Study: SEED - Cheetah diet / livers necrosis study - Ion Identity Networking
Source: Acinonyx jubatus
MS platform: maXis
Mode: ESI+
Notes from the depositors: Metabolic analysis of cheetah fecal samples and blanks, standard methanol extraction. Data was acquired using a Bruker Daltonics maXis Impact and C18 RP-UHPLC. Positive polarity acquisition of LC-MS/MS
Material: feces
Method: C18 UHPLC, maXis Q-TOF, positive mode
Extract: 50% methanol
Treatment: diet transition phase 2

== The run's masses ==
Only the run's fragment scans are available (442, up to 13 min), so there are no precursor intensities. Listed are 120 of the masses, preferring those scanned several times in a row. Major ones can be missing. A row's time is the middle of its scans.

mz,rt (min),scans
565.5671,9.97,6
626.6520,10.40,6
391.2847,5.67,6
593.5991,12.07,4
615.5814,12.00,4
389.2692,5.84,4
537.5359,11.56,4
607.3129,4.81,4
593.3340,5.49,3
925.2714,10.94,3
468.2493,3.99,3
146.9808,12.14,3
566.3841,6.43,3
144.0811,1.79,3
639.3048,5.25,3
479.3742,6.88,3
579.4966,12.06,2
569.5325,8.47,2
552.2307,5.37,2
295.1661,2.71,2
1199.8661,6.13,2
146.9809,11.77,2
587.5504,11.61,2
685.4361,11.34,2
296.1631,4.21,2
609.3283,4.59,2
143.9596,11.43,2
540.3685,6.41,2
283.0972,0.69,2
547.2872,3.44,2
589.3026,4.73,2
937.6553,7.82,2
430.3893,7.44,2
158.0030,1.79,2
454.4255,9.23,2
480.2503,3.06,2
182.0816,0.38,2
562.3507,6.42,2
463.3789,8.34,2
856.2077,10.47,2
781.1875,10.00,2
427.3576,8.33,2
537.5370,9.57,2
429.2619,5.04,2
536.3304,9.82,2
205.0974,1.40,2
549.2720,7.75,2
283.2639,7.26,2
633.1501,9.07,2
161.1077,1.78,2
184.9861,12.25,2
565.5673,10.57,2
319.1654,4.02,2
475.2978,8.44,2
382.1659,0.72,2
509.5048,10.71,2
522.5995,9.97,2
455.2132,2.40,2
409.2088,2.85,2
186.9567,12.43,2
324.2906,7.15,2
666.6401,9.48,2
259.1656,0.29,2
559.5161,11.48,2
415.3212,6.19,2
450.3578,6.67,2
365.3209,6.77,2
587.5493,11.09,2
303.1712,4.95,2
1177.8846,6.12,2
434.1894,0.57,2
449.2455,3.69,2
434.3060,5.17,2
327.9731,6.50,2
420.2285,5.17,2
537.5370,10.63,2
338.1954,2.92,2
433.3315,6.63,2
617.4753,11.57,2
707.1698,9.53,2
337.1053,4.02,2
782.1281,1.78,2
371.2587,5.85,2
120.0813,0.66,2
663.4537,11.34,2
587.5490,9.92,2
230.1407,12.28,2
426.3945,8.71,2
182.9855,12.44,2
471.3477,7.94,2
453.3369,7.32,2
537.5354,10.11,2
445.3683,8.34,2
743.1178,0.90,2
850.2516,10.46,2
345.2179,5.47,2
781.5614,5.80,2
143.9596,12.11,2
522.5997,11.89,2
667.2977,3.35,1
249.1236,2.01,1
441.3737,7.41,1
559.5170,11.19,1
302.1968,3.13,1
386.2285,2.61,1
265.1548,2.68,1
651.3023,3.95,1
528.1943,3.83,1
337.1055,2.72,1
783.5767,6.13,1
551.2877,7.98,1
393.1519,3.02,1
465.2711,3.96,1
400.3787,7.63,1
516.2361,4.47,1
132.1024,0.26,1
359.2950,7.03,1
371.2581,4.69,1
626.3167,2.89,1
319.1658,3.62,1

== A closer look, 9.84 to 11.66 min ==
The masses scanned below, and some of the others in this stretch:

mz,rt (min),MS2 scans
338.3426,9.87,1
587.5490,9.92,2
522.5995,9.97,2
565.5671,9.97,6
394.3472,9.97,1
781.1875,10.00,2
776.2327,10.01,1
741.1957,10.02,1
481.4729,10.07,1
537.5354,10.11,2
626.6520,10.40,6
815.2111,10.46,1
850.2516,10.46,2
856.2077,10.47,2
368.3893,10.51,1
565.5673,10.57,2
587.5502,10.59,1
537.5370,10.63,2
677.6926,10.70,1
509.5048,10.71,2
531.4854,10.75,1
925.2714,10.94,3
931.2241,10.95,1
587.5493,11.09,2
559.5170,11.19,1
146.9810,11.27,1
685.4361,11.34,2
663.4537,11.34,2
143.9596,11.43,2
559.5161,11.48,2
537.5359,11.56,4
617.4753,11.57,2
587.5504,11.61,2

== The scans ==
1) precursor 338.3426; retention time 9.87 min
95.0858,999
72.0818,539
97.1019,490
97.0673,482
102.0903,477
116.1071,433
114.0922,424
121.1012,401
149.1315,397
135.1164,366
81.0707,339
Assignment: Ion formula probably C22H44NO+.
Structure candidates for C22H43NO [M+H]+, most likely first: N-butyloctadec-9-enamide, CCCCCCCCC=CCCCCCCCC(=O)NCCCC, p=0.11; something else, p=0.89
Peak assignments: m/z 135.1164 C10H15+; m/z 121.1012 C9H13+; m/z 116.1071 C6H14NO+; m/z 114.0922 C6H12NO+; m/z 97.1019 C7H13+; m/z 95.0858 C7H11+; m/z 81.0707 C6H9+; m/z 72.0818 C4H10N+

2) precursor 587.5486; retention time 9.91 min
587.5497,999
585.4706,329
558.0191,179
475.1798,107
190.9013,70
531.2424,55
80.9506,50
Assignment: Ion formula C36H72N2NaO2+; adduct and structure open. Another ion of the same compound would help confirm this.

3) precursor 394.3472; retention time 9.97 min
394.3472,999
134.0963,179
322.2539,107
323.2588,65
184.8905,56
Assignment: Tentatively DODPA, CC(C)(C)CC(C)(C)c1ccc(Nc2ccc(C(C)(C)CC(C)(C)C)cc2)cc1 (C28H43N, [M+H]+).
Structure candidates for C28H43N [M+H]+, most likely first: DODPA, CC(C)(C)CC(C)(C)c1ccc(Nc2ccc(C(C)(C)CC(C)(C)C)cc2)cc1, p=0.55; CCCCCC(C)(C)c1ccc(Nc2ccc(C(C)(C)CCCCC)cc2)cc1, p=0.07; CCC(C)(C)C(C)(C)c1ccc(Nc2ccc(C(C)(C)C(C)(C)CC)cc2)cc1, p=0.03; something else, p=0.35
Peak assignments: m/z 394.3472 C28H44N+ precursor; m/z 322.2539 C23H32N+ loss of C5H12; m/z 134.0963 C9H12N+

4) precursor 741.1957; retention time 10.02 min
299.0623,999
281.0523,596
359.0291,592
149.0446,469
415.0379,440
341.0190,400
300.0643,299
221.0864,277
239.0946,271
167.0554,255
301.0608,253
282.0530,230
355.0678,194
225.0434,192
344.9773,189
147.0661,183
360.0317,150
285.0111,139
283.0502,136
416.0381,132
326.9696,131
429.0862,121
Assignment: Formula: undetermined. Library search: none.

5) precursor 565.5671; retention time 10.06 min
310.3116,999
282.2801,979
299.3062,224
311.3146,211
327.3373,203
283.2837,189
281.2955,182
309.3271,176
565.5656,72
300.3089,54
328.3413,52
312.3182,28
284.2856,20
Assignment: [M+H]+ of C36H72N2O2; probably N-[2-(hexadecanoylamino)ethyl]octadecanamide, CCCCCCCCCCCCCCCCCC(=O)NCCNC(=O)CCCCCCCCCCCCCCC or a near isomer.
Peak assignments: m/z 565.5656 C36H73N2O2+ precursor; m/z 327.3373 C20H43N2O+; m/z 310.3116 C20H40NO+; m/z 309.3271 C20H41N2+; m/z 299.3062 C18H39N2O+; m/z 282.2801 C18H36NO+; m/z 281.2955 C18H37N2+

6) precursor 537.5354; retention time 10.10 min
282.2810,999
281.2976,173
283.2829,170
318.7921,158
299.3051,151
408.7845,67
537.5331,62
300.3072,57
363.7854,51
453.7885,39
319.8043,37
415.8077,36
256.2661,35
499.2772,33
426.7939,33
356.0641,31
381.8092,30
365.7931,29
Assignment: Tentatively N-[2-(hexadecanoylamino)ethyl]hexadecanamide, CCCCCCCCCCCCCCCC(=O)NCCNC(=O)CCCCCCCCCCCCCCC or a related isomer (C34H68N2O2, [M+H]+). Class: Fatty Acyls.
Peak assignments: m/z 537.5331 C34H69N2O2+ precursor; m/z 282.2810 C18H36NO+

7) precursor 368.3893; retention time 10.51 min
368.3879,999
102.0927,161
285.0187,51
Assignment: Ion formula probably C24H50NO+. This scan alone may not settle the call.
Structure candidates, most likely first: N-hexyloctadecanamide, CCCCCCCCCCCCCCCCCC(=O)NCCCCCC as [M+H]+, p=0.07; 4-methyl-N-octadecylpentanamide, CCCCCCCCCCCCCCCCCCNC(=O)CCC(C)C as [M+H]+, p=0.04; 4-ethyl-4-octadecylmorpholin-4-ium, CCCCCCCCCCCCCCCCCC[N+]1(CC)CCOCC1 as [M]+, p=0.03; something else, p=0.86
Peak assignments: m/z 368.3879 C24H50NO+ precursor; m/z 102.0927 C5H12NO+

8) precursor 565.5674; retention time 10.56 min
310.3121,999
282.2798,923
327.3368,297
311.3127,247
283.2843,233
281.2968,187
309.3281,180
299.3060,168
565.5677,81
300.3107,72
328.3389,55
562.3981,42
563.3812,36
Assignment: [M+H]+ of C36H72N2O2; probably N-[2-(hexadecanoylamino)ethyl]octadecanamide, CCCCCCCCCCCCCCCCCC(=O)NCCNC(=O)CCCCCCCCCCCCCCC or a near isomer.
Peak assignments: m/z 565.5677 C36H73N2O2+ precursor; m/z 327.3368 C20H43N2O+; m/z 310.3121 C20H40NO+; m/z 309.3281 C20H41N2+; m/z 299.3060 C18H39N2O+; m/z 282.2798 C18H36NO+; m/z 281.2968 C18H37N2+

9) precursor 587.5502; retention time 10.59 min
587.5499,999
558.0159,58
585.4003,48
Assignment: Comes out with scan 8, and the two masses fit one molecule, C36H72N2O2, as [M+H]+ there and [M+Na]+ here. The ion is then C36H72N2NaO2+.

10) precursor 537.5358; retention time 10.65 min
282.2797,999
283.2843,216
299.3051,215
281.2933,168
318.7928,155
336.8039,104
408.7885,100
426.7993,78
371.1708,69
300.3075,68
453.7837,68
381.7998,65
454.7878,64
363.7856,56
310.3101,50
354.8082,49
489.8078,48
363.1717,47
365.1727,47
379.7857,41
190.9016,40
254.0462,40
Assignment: Tentatively N-[2-(hexadecanoylamino)ethyl]hexadecanamide, CCCCCCCCCCCCCCCC(=O)NCCNC(=O)CCCCCCCCCCCCCCC or a related isomer (C34H68N2O2, [M+H]+).
Peak assignments: m/z 310.3101 C20H40NO+; m/z 282.2797 C18H36NO+

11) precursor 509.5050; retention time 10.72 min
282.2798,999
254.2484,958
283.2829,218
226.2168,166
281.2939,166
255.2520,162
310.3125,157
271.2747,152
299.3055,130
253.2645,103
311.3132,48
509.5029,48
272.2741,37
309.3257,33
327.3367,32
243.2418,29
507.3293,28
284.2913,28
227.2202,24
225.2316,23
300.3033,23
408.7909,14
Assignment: Tentatively N-[2-(tetradecanoylamino)ethyl]hexadecanamide, CCCCCCCCCCCCCCCC(=O)NCCNC(=O)CCCCCCCCCCCCC or a related isomer (C32H64N2O2, [M+H]+).
Peak assignments: m/z 509.5029 C32H65N2O2+ precursor; m/z 310.3125 C20H40NO+; m/z 299.3055 C18H39N2O+; m/z 282.2798 C18H36NO+; m/z 271.2747 C16H35N2O+; m/z 254.2484 C16H32NO+; m/z 253.2645 C16H33N2+; m/z 226.2168 C14H28NO+

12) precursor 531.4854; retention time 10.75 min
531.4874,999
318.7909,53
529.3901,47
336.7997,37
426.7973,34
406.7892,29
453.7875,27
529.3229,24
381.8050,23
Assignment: Comes out with scan 11, and the two masses fit one molecule, C32H64N2O2, as [M+H]+ there and [M+Na]+ here. That would make the ion C32H64N2NaO2+.

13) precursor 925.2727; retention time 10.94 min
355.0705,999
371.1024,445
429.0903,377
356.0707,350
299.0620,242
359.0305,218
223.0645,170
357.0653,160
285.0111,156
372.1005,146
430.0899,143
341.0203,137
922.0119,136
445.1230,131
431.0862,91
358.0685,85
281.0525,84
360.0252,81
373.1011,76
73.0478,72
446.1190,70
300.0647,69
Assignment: Reads as siloxane background ion.

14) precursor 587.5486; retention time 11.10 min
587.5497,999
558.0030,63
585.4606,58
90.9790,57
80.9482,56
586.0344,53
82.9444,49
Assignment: Reads as inorganic or metal-containing ion. This scan alone may not settle the call.

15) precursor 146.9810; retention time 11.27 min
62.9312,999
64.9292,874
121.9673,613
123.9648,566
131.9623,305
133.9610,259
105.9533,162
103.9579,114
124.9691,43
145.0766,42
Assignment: Reads as inorganic or metal-containing ion.

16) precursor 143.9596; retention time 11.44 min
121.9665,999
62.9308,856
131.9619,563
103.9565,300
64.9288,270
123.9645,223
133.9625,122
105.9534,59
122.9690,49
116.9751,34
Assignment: Reads as inorganic or metal-containing ion.

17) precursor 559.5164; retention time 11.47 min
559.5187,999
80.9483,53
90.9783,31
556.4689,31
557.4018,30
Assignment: Reads as inorganic or metal-containing ion. This scan alone may not settle the call.

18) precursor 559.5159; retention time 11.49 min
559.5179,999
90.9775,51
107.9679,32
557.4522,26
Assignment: Ion formula C34H68N2NaO2+; adduct and structure open. Another ion of the same compound would help confirm this.

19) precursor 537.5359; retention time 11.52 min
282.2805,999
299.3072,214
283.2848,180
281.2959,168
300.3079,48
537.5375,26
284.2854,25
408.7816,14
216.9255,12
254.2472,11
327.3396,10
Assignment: Tentatively N-[2-(hexadecanoylamino)ethyl]hexadecanamide, CCCCCCCCCCCCCCCC(=O)NCCNC(=O)CCCCCCCCCCCCCCC or a related isomer (C34H68N2O2, [M+H]+). Class: Fatty Acyls.
Peak assignments: m/z 537.5375 C34H69N2O2+ precursor; m/z 299.3072 C18H39N2O+; m/z 282.2805 C18H36NO+; m/z 281.2959 C18H37N2+

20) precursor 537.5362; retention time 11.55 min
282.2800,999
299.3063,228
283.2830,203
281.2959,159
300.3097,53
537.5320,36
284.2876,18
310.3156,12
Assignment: Tentatively N-[2-(hexadecanoylamino)ethyl]hexadecanamide, CCCCCCCCCCCCCCCC(=O)NCCNC(=O)CCCCCCCCCCCCCCC or a related isomer (C34H68N2O2, [M+H]+).
Peak assignments: m/z 537.5320 C34H69N2O2+ precursor; m/z 299.3063 C18H39N2O+; m/z 282.2800 C18H36NO+; m/z 281.2959 C18H37N2+

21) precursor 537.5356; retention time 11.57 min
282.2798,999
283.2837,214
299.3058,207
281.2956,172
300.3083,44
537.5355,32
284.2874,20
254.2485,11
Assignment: Tentatively N-[2-(hexadecanoylamino)ethyl]hexadecanamide, CCCCCCCCCCCCCCCC(=O)NCCNC(=O)CCCCCCCCCCCCCCC or a related isomer (C34H68N2O2, [M+H]+).
Peak assignments: m/z 537.5355 C34H69N2O2+ precursor; m/z 299.3058 C18H39N2O+; m/z 282.2798 C18H36NO+; m/z 281.2956 C18H37N2+

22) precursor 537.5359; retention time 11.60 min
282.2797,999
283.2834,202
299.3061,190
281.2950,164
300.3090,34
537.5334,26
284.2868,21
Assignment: Tentatively N-[2-(hexadecanoylamino)ethyl]hexadecanamide, CCCCCCCCCCCCCCCC(=O)NCCNC(=O)CCCCCCCCCCCCCCC or a related isomer (C34H68N2O2, [M+H]+).
Peak assignments: m/z 537.5334 C34H69N2O2+ precursor; m/z 299.3061 C18H39N2O+; m/z 282.2797 C18H36NO+; m/z 281.2950 C18H37N2+

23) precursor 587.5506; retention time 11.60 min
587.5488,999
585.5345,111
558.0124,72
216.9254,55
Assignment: Reads as inorganic or metal-containing ion.

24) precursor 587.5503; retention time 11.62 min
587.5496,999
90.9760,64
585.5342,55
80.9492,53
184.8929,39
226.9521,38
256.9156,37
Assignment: Reads as inorganic or metal-containing ion.

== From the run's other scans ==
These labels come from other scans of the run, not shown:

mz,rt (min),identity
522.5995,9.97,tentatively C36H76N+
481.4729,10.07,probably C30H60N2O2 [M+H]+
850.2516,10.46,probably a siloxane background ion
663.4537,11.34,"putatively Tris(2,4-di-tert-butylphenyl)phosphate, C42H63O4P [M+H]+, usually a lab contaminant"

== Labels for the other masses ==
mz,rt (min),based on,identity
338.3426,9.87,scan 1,tentatively C22H44NO+
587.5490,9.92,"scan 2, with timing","probably [M+Na]+ of the molecule that gives 565.5671 (likely N-[2-(hexadecanoylamino)ethyl]octadecanamide or an isomer), usually a lab contaminant"
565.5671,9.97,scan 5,"likely N-[2-(hexadecanoylamino)ethyl]octadecanamide or an isomer, C36H72N2O2 [M+H]+, usually a lab contaminant"
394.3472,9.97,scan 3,"tentatively DODPA, C28H43N [M+H]+, usually a lab contaminant"
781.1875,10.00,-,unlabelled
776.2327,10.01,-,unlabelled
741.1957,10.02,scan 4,unlabelled
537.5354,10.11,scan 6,"tentatively N-[2-(hexadecanoylamino)ethyl]hexadecanamide or an isomer, C34H68N2O2 [M+H]+, usually a lab contaminant"
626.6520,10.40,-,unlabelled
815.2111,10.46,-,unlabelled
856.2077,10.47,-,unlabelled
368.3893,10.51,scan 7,tentatively C24H50NO+
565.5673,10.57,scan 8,"likely N-[2-(hexadecanoylamino)ethyl]octadecanamide or an isomer, C36H72N2O2 [M+H]+, usually a lab contaminant"
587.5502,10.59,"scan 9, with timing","probably [M+Na]+ of the molecule that gives 565.5673 (likely N-[2-(hexadecanoylamino)ethyl]octadecanamide or an isomer), usually a lab contaminant"
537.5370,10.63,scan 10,"tentatively N-[2-(hexadecanoylamino)ethyl]hexadecanamide or an isomer, C34H68N2O2 [M+H]+, usually a lab contaminant"
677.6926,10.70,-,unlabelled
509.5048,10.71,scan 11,"tentatively N-[2-(tetradecanoylamino)ethyl]hexadecanamide or an isomer, C32H64N2O2 [M+H]+, usually a lab contaminant"
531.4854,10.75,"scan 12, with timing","probably [M+Na]+ of the molecule that gives 509.5048 (C32H64N2O2), usually a lab contaminant"
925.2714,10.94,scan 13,probably a siloxane background ion
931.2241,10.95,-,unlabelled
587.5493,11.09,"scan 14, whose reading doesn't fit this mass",unlabelled
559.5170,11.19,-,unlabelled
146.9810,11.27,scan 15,probably an inorganic or metal-containing ion
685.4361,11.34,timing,"probably [M+Na]+ of the molecule that gives 663.4537 (putatively Tris(2,4-di-tert-butylphenyl)phosphate), usually a lab contaminant"
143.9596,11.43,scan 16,probably an inorganic or metal-containing ion
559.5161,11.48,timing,"probably [M+Na]+ of the molecule that gives 537.5359 (tentatively N-[2-(hexadecanoylamino)ethyl]hexadecanamide or an isomer), usually a lab contaminant"
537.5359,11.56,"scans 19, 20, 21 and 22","tentatively N-[2-(hexadecanoylamino)ethyl]hexadecanamide or an isomer, C34H68N2O2 [M+H]+, usually a lab contaminant"
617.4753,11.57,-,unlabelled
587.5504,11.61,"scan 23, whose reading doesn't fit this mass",unlabelled

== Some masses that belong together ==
- At 9.97 min, 2 masses probably come from one molecule, likely N-[2-(hexadecanoylamino)ethyl]octadecanamide or an isomer (C36H72N2O2), usually a lab contaminant: 565.5671 [M+H]+ and 587.5490 [M+Na]+.
- At 10.57 min, 2 masses probably come from one molecule, likely N-[2-(hexadecanoylamino)ethyl]octadecanamide or an isomer (C36H72N2O2), usually a lab contaminant: 565.5673 [M+H]+ and 587.5502 [M+Na]+.
- At 10.71 min, 2 masses probably come from one molecule, tentatively N-[2-(tetradecanoylamino)ethyl]hexadecanamide or an isomer (C32H64N2O2), usually a lab contaminant: 509.5048 [M+H]+ and 531.4854 [M+Na]+.
- At 11.34 min, 2 masses probably come from one molecule, putatively Tris(2,4-di-tert-butylphenyl)phosphate (C42H63O4P), usually a lab contaminant: 663.4537 [M+H]+ and 685.4361 [M+Na]+.
- At 11.56 min, 2 masses probably come from one molecule, tentatively N-[2-(hexadecanoylamino)ethyl]hexadecanamide or an isomer (C34H68N2O2), usually a lab contaminant: 537.5359 [M+H]+ and 559.5161 [M+Na]+.